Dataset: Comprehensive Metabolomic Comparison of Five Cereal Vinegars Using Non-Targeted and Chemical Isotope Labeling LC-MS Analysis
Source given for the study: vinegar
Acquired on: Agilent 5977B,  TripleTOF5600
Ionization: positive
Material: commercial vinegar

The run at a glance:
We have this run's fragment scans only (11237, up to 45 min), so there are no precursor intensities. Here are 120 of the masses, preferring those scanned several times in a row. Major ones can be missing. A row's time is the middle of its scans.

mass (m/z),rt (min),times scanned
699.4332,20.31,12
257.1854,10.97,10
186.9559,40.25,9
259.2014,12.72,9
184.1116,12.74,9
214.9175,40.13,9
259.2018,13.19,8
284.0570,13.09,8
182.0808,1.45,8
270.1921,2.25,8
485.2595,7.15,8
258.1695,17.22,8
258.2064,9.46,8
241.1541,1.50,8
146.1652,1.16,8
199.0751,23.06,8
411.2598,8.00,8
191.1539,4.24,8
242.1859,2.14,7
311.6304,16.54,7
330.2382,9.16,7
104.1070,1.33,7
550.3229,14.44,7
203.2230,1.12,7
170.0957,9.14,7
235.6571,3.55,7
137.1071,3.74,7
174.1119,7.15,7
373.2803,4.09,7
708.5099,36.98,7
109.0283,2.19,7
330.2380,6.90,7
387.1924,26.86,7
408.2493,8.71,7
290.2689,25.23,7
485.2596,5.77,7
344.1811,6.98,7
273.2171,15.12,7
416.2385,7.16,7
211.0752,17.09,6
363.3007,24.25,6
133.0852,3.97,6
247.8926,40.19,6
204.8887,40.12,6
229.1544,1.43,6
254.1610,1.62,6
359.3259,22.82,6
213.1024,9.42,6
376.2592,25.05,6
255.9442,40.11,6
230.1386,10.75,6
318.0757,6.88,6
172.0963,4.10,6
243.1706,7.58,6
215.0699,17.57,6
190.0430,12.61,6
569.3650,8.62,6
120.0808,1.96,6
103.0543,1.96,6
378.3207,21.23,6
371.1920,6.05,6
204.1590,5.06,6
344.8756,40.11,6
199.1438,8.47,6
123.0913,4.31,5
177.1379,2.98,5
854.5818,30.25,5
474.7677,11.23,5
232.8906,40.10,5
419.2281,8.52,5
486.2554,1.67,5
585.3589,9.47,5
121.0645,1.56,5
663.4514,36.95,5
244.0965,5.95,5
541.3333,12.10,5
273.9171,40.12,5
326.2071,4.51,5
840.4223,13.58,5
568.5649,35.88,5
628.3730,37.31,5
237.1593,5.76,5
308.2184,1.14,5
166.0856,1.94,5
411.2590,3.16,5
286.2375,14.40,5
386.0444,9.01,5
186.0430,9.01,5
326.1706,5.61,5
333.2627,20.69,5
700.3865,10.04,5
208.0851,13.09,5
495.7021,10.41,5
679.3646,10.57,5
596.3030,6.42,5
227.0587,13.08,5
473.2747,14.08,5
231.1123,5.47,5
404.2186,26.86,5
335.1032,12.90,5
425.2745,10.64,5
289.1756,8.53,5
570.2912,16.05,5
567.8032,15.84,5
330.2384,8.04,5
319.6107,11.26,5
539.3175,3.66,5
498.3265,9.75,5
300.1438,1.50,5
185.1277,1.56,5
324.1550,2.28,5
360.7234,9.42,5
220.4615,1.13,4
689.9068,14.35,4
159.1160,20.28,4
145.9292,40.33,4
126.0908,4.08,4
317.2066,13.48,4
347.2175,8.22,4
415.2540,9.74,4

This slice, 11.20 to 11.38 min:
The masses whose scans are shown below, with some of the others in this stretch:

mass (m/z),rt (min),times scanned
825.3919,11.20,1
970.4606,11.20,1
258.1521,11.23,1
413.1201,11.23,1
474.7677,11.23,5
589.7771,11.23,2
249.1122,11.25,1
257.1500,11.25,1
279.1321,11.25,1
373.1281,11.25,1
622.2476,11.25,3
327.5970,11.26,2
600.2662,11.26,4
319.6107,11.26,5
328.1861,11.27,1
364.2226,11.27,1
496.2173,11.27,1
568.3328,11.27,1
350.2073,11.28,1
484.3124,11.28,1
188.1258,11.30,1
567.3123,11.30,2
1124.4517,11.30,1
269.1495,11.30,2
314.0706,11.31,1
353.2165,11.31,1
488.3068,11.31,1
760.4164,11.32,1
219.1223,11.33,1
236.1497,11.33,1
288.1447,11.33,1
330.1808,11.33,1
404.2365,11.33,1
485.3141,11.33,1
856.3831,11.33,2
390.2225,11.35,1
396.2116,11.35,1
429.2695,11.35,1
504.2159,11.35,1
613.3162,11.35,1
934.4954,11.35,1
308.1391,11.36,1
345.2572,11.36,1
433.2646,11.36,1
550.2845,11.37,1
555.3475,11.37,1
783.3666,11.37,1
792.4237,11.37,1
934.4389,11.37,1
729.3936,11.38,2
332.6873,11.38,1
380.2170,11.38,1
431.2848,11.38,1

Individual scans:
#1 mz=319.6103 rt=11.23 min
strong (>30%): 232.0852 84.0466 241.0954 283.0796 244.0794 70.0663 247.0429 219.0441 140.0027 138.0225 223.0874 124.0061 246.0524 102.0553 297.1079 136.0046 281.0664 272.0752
Low-mass fragments fit 102.0553 C4H8NO2+, 70.0663 C4H8N+.

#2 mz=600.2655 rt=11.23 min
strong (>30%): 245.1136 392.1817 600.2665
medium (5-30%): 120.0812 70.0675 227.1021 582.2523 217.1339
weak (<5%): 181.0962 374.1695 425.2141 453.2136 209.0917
Likely formula C29H37N5O9 ([M+H]+, ion C29H38N5O9+).
Peak formulas, by exact mass:
  m/z 120.0812 C8H10N+
  m/z 217.1339 C13H17N2O+
  m/z 227.1021 C10H15N2O4+
  m/z 245.1136 C10H17N2O5+
  m/z 392.1817 C19H26N3O6+
  m/z 600.2665 precursor
Structure candidates for C29H37N5O9 [M+H]+, most likely first:
  O=C(O)CCC(NC(=O)C1CCCN1C(=O)C(Cc1ccccc1)NC(=O)C1CCCN1C(=O)C1CCC(=O)N1)C(=O)O (in silico), p=15%
  other, p=85%

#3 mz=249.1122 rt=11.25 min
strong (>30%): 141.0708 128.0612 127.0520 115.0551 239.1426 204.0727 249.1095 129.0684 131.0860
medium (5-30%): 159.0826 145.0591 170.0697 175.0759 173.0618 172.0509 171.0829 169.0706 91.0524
Best ion formula, uncertain: C14H17O4+. This ion alone may not settle the call.

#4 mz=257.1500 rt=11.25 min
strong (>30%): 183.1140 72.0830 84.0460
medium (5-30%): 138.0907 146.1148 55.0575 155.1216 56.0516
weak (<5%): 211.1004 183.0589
Best ion formula, uncertain: C12H21N2O4+. The call may need more than this one scan. Some main peaks are unassigned, so the spectrum may be mixed.

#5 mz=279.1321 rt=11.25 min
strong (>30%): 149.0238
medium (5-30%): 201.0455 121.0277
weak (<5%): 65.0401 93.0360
Best ion formula, uncertain: C14H19N2O4+.
Peak formulas, by exact mass:
  m/z 121.0277 C7H5O2+
  m/z 149.0238 C8H5O3+

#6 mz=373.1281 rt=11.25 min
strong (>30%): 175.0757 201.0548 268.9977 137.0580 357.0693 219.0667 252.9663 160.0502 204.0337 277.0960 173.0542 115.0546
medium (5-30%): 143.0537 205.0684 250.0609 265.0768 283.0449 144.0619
Best ion formula, uncertain: C20H21O7+. This scan alone may not settle the call. Some main peaks are unassigned, so the spectrum may be mixed.

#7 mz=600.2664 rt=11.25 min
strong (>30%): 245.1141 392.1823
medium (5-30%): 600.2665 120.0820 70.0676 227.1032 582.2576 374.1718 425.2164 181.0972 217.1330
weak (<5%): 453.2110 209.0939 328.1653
Likely formula C29H37N5O9 ([M+H]+, ion C29H38N5O9+).
Peak formulas, by exact mass:
  m/z 120.0820 C8H10N+
  m/z 181.0972 C9H13N2O2+
  m/z 217.1330 C13H17N2O+
  m/z 227.1032 C10H15N2O4+
  m/z 245.1141 C10H17N2O5+
  m/z 374.1718 C19H24N3O5+
  m/z 392.1823 C19H26N3O6+
  m/z 582.2576 C29H36N5O8+
  m/z 600.2665 precursor
Structure candidates for C29H37N5O9 [M+H]+, most likely first:
  O=C(O)CCC(NC(=O)C1CCCN1C(=O)C(Cc1ccccc1)NC(=O)C1CCCN1C(=O)C1CCC(=O)N1)C(=O)O (in silico), p=15%
  other, p=85%

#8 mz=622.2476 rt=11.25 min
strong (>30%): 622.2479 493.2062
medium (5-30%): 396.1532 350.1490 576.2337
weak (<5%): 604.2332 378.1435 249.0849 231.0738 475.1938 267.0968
Appears at about the same time as scan 2, and the two masses fit one molecule, C29H37N5O9, as [M+H]+ there and [M+Na]+ here. So this ion is probably C29H37N5NaO9+.
Peak formulas, by exact mass:
  m/z 493.2062 C24H30N4NaO6+
  m/z 622.2479 precursor

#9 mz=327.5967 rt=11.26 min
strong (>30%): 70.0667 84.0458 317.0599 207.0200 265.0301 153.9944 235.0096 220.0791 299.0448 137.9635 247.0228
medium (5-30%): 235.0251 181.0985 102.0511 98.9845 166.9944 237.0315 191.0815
Not annotated.

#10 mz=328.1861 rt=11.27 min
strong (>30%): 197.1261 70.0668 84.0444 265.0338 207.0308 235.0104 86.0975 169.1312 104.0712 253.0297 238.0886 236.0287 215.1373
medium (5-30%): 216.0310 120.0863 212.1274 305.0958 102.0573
Best ion formula, uncertain: C15H26N3O5+. Some main peaks are unassigned, so the spectrum may be mixed.

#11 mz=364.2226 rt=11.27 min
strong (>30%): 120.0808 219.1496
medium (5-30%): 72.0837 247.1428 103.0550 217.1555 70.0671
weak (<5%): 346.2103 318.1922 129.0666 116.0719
Formula candidates: C19H30N3O4+ 0.77. If right, neutral C19H29N3O4, [M+H]+. Under C19H30N3O4+: assigned product ions: 219.1496 C13H19N2O+, 217.1555 C10H21N2O3+, 120.0808 C8H10N+, 103.0550 C8H7+.

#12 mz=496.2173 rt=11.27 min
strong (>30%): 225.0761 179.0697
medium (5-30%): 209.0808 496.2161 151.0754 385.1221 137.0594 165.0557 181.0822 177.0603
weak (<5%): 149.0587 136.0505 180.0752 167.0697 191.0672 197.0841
Likely formula C24H30O10 ([M+NH4]+, ion C24H34NO10+).
Peak formulas, by exact mass:
  m/z 137.0594 C8H9O2+
  m/z 151.0754 C9H11O2+
  m/z 165.0557 C9H9O3+
  m/z 179.0697 C10H11O3+
  m/z 209.0808 C11H13O4+
  m/z 225.0761 C11H13O5+
  m/z 496.2161 precursor

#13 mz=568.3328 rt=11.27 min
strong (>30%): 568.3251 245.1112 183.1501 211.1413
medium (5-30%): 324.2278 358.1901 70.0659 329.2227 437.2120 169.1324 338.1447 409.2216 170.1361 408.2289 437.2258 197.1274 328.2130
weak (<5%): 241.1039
Low-mass fragments fit 70.0659 C4H8N+.

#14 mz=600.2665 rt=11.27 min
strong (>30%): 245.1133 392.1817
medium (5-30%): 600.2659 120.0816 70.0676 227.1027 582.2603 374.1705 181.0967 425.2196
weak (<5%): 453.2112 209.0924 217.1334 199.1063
Likely formula C29H37N5O9 ([M+H]+, ion C29H38N5O9+).
Peak formulas, by exact mass:
  m/z 120.0816 C8H10N+
  m/z 181.0967 C9H13N2O2+
  m/z 209.0924 C10H13N2O3+
  m/z 227.1027 C10H15N2O4+
  m/z 245.1133 C10H17N2O5+
  m/z 374.1705 C19H24N3O5+
  m/z 392.1817 C19H26N3O6+
  m/z 582.2603 C29H36N5O8+
  m/z 600.2659 precursor
Structure candidates for C29H37N5O9 [M+H]+, most likely first:
  O=C(O)CCC(NC(=O)C1CCCN1C(=O)C(Cc1ccccc1)NC(=O)C1CCCN1C(=O)C1CCC(=O)N1)C(=O)O (in silico), p=15%
  other, p=85%

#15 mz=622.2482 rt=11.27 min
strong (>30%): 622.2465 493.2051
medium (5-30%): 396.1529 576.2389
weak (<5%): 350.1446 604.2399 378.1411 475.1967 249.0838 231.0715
Comes out with scan 2, and the two masses fit one molecule, C29H37N5O9, as [M+H]+ there and [M+Na]+ here. The ion is then C29H37N5NaO9+.
Peak formulas, by exact mass:
  m/z 493.2051 C24H30N4NaO6+
  m/z 604.2399 C29H35N5NaO8+
  m/z 622.2465 precursor

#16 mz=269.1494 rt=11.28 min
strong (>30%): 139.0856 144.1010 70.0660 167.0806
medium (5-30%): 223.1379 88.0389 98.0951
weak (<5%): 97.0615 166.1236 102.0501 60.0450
Low-mass fragments fit 88.0389 C3H6NO2+, 70.0660 C4H8N+.

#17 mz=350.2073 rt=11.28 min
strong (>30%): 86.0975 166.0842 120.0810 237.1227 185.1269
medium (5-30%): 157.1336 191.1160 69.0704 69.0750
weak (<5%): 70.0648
Likely formula C18H27N3O4 ([M+H]+, ion C18H28N3O4+).
Peak formulas, by exact mass:
  m/z 69.0704 C5H9+
  m/z 86.0975 C5H12N+
  m/z 120.0810 C8H10N+
  m/z 157.1336 C8H17N2O+
  m/z 237.1227 C12H17N2O3+
Structure candidates for C18H27N3O4 [M+H]+, most likely first:
  Ile-Ala-Phe, CCC(C)C(N)C(=O)NC(C)C(=O)NC(Cc1ccccc1)C(=O)O, p=62%
  Leu-Ala-Phe, CC(C)CC(N)C(=O)NC(C)C(=O)NC(Cc1ccccc1)C(=O)O, p=6%
  other, p=32%

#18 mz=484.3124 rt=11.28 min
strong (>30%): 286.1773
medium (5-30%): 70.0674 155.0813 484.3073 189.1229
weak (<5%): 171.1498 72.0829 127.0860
Likely formula C23H41N5O6 ([M+H]+, ion C23H42N5O6+).
Peak formulas, by exact mass:
  m/z 127.0860 C6H11N2O+
  m/z 155.0813 C7H11N2O2+
  m/z 171.1498 C9H19N2O+
  m/z 189.1229 C8H17N2O3+
  m/z 286.1773 C13H24N3O4+

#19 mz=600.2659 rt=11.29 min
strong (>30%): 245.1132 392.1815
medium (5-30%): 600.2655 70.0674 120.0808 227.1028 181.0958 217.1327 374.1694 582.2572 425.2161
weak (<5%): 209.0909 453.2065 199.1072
Likely formula C29H37N5O9 ([M+H]+, ion C29H38N5O9+).
Peak formulas, by exact mass:
  m/z 120.0808 C8H10N+
  m/z 227.1028 C10H15N2O4+
  m/z 245.1132 C10H17N2O5+
  m/z 392.1815 C19H26N3O6+
  m/z 425.2161 C22H33O8+
  m/z 582.2572 C29H36N5O8+
  m/z 600.2655 precursor
Structure candidates for C29H37N5O9 [M+H]+, most likely first:
  O=C(O)CCC(NC(=O)C1CCCN1C(=O)C(Cc1ccccc1)NC(=O)C1CCCN1C(=O)C1CCC(=O)N1)C(=O)O (in silico), p=15%
  other, p=85%

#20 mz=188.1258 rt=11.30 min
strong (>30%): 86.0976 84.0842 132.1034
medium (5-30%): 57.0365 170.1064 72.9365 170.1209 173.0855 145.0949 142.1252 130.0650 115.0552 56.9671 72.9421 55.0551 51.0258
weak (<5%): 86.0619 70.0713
Unassigned.

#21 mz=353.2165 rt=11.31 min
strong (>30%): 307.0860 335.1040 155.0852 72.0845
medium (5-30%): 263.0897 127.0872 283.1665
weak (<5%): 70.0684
Low-mass fragments fit 127.0872 C6H11N2O+.

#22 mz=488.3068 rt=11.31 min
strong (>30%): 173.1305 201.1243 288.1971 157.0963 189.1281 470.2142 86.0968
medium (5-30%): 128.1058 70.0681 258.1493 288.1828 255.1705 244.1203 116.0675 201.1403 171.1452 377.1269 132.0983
Low-mass fragments fit 86.0968 C5H12N+.

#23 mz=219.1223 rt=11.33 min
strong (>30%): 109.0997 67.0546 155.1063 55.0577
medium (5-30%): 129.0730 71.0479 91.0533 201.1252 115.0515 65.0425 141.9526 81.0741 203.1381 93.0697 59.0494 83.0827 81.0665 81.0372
Ion formula C10H19O5+; adduct and structure open. This ion alone may not settle the call.

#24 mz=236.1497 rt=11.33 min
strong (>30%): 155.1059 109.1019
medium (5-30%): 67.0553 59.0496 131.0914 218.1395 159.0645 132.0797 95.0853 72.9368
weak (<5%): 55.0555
Formula candidates: C10H22NO5+ 0.76. Under C10H22NO5+: assigned product ions: 218.1395 C10H20NO4+, 159.0645 C7H11O4+, 155.1059 C9H15O2+, 109.1019 C8H13+, 95.0853 C7H11+, 67.0553 C5H7+, 59.0496 C3H7O+.

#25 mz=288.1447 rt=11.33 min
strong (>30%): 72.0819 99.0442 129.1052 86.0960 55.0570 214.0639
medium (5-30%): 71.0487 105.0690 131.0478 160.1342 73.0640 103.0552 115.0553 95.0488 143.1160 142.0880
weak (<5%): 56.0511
Low-mass fragments fit 160.1342 C8H18NO2+, 115.0553 C9H7+, 103.0552 C8H7+, 86.0960 C5H12N+, 72.0819 C4H10N+.

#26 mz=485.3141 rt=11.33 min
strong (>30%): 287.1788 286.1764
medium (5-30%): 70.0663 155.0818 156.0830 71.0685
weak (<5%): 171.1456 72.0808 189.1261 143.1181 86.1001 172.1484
Best ion formula, uncertain: C23H42N5O6+. The selected precursor is its M+1 isotope peak.

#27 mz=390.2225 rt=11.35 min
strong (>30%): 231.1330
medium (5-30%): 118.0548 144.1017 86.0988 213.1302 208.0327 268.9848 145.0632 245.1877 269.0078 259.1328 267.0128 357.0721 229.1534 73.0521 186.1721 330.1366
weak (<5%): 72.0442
Likely formula C17H31N3O7 ([M+H]+, ion C17H32N3O7+). This scan alone may not settle the call.
Peak formulas, by exact mass:
  m/z 72.0442 C3H6NO+
  m/z 144.1017 C7H14NO2+
  m/z 145.0632 C8H7N3+•
  m/z 231.1330 C10H19N2O4+
  m/z 245.1877 C12H25N2O3+
  m/z 259.1328 C16H19O3+

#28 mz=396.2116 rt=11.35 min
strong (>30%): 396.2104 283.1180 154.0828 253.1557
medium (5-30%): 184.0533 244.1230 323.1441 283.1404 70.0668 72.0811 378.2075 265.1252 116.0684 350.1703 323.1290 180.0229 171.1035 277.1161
Losses from the precursor: C2H6O to 350.1703. Low-mass fragments fit 72.0811 C4H10N+.

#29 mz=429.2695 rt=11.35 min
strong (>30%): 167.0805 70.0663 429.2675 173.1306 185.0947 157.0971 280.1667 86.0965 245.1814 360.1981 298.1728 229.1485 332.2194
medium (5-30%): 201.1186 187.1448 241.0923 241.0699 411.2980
Low-mass fragments fit 86.0965 C5H12N+, 70.0663 C4H8N+.

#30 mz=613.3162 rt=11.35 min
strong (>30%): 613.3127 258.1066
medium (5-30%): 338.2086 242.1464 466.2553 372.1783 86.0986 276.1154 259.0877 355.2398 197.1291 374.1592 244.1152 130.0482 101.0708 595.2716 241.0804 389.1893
Low-mass fragments fit 101.0708 C4H9N2O+.

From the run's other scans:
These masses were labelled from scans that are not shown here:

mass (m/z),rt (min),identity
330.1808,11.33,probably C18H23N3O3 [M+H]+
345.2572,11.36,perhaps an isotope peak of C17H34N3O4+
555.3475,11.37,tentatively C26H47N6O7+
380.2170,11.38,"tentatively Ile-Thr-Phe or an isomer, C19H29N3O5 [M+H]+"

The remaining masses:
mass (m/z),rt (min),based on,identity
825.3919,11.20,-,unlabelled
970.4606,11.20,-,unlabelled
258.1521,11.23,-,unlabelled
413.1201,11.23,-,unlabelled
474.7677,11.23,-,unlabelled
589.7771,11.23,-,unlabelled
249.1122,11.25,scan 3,tentatively C14H17O4+
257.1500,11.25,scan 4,tentatively C12H21N2O4+ (the spectrum may be mixed)
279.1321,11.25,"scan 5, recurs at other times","tentatively C14H19N2O4+ (perhaps background, or a peak's tail)"
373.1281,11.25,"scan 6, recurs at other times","tentatively C20H21O7+ (the spectrum may be mixed) (perhaps background, or a peak's tail)"
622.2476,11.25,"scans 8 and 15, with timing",probably [M+Na]+ of the molecule that gives 600.2662 (C29H37N5O9)
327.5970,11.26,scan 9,unlabelled
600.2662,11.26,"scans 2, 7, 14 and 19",probably C29H37N5O9 [M+H]+
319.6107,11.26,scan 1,unlabelled
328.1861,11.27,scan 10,tentatively C15H26N3O5+ (the spectrum may be mixed)
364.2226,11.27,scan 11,unlabelled
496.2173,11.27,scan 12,probably C24H30O10 [M+NH4]+
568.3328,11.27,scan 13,unlabelled
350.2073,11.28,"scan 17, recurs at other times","probably C18H27N3O4 [M+H]+ (perhaps background, or a peak's tail)"
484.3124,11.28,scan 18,probably C23H41N5O6 [M+H]+
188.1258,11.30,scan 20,unlabelled
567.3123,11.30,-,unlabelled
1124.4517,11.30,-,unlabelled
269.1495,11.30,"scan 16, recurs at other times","unlabelled (perhaps background, or a peak's tail)"
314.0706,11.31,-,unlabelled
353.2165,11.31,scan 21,unlabelled
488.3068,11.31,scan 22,unlabelled
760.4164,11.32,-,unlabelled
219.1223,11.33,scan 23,probably C10H19O5+
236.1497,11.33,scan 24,unlabelled
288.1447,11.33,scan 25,unlabelled
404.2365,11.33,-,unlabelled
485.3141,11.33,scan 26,perhaps an isotope peak of C23H42N5O6+
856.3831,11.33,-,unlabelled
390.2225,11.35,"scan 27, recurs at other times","probably C17H31N3O7 [M+H]+ (perhaps background, or a peak's tail)"
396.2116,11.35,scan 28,unlabelled
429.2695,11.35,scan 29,unlabelled
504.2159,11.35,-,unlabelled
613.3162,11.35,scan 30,unlabelled
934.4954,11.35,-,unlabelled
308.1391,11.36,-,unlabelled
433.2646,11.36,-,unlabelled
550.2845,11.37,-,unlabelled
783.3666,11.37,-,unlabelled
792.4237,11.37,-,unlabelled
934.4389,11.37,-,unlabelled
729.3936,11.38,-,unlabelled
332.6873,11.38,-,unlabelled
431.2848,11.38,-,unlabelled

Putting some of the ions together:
- At 11.26 min, 2 masses probably come from one molecule, C29H37N5O9: 600.2662 [M+H]+ and 622.2476 [M+Na]+.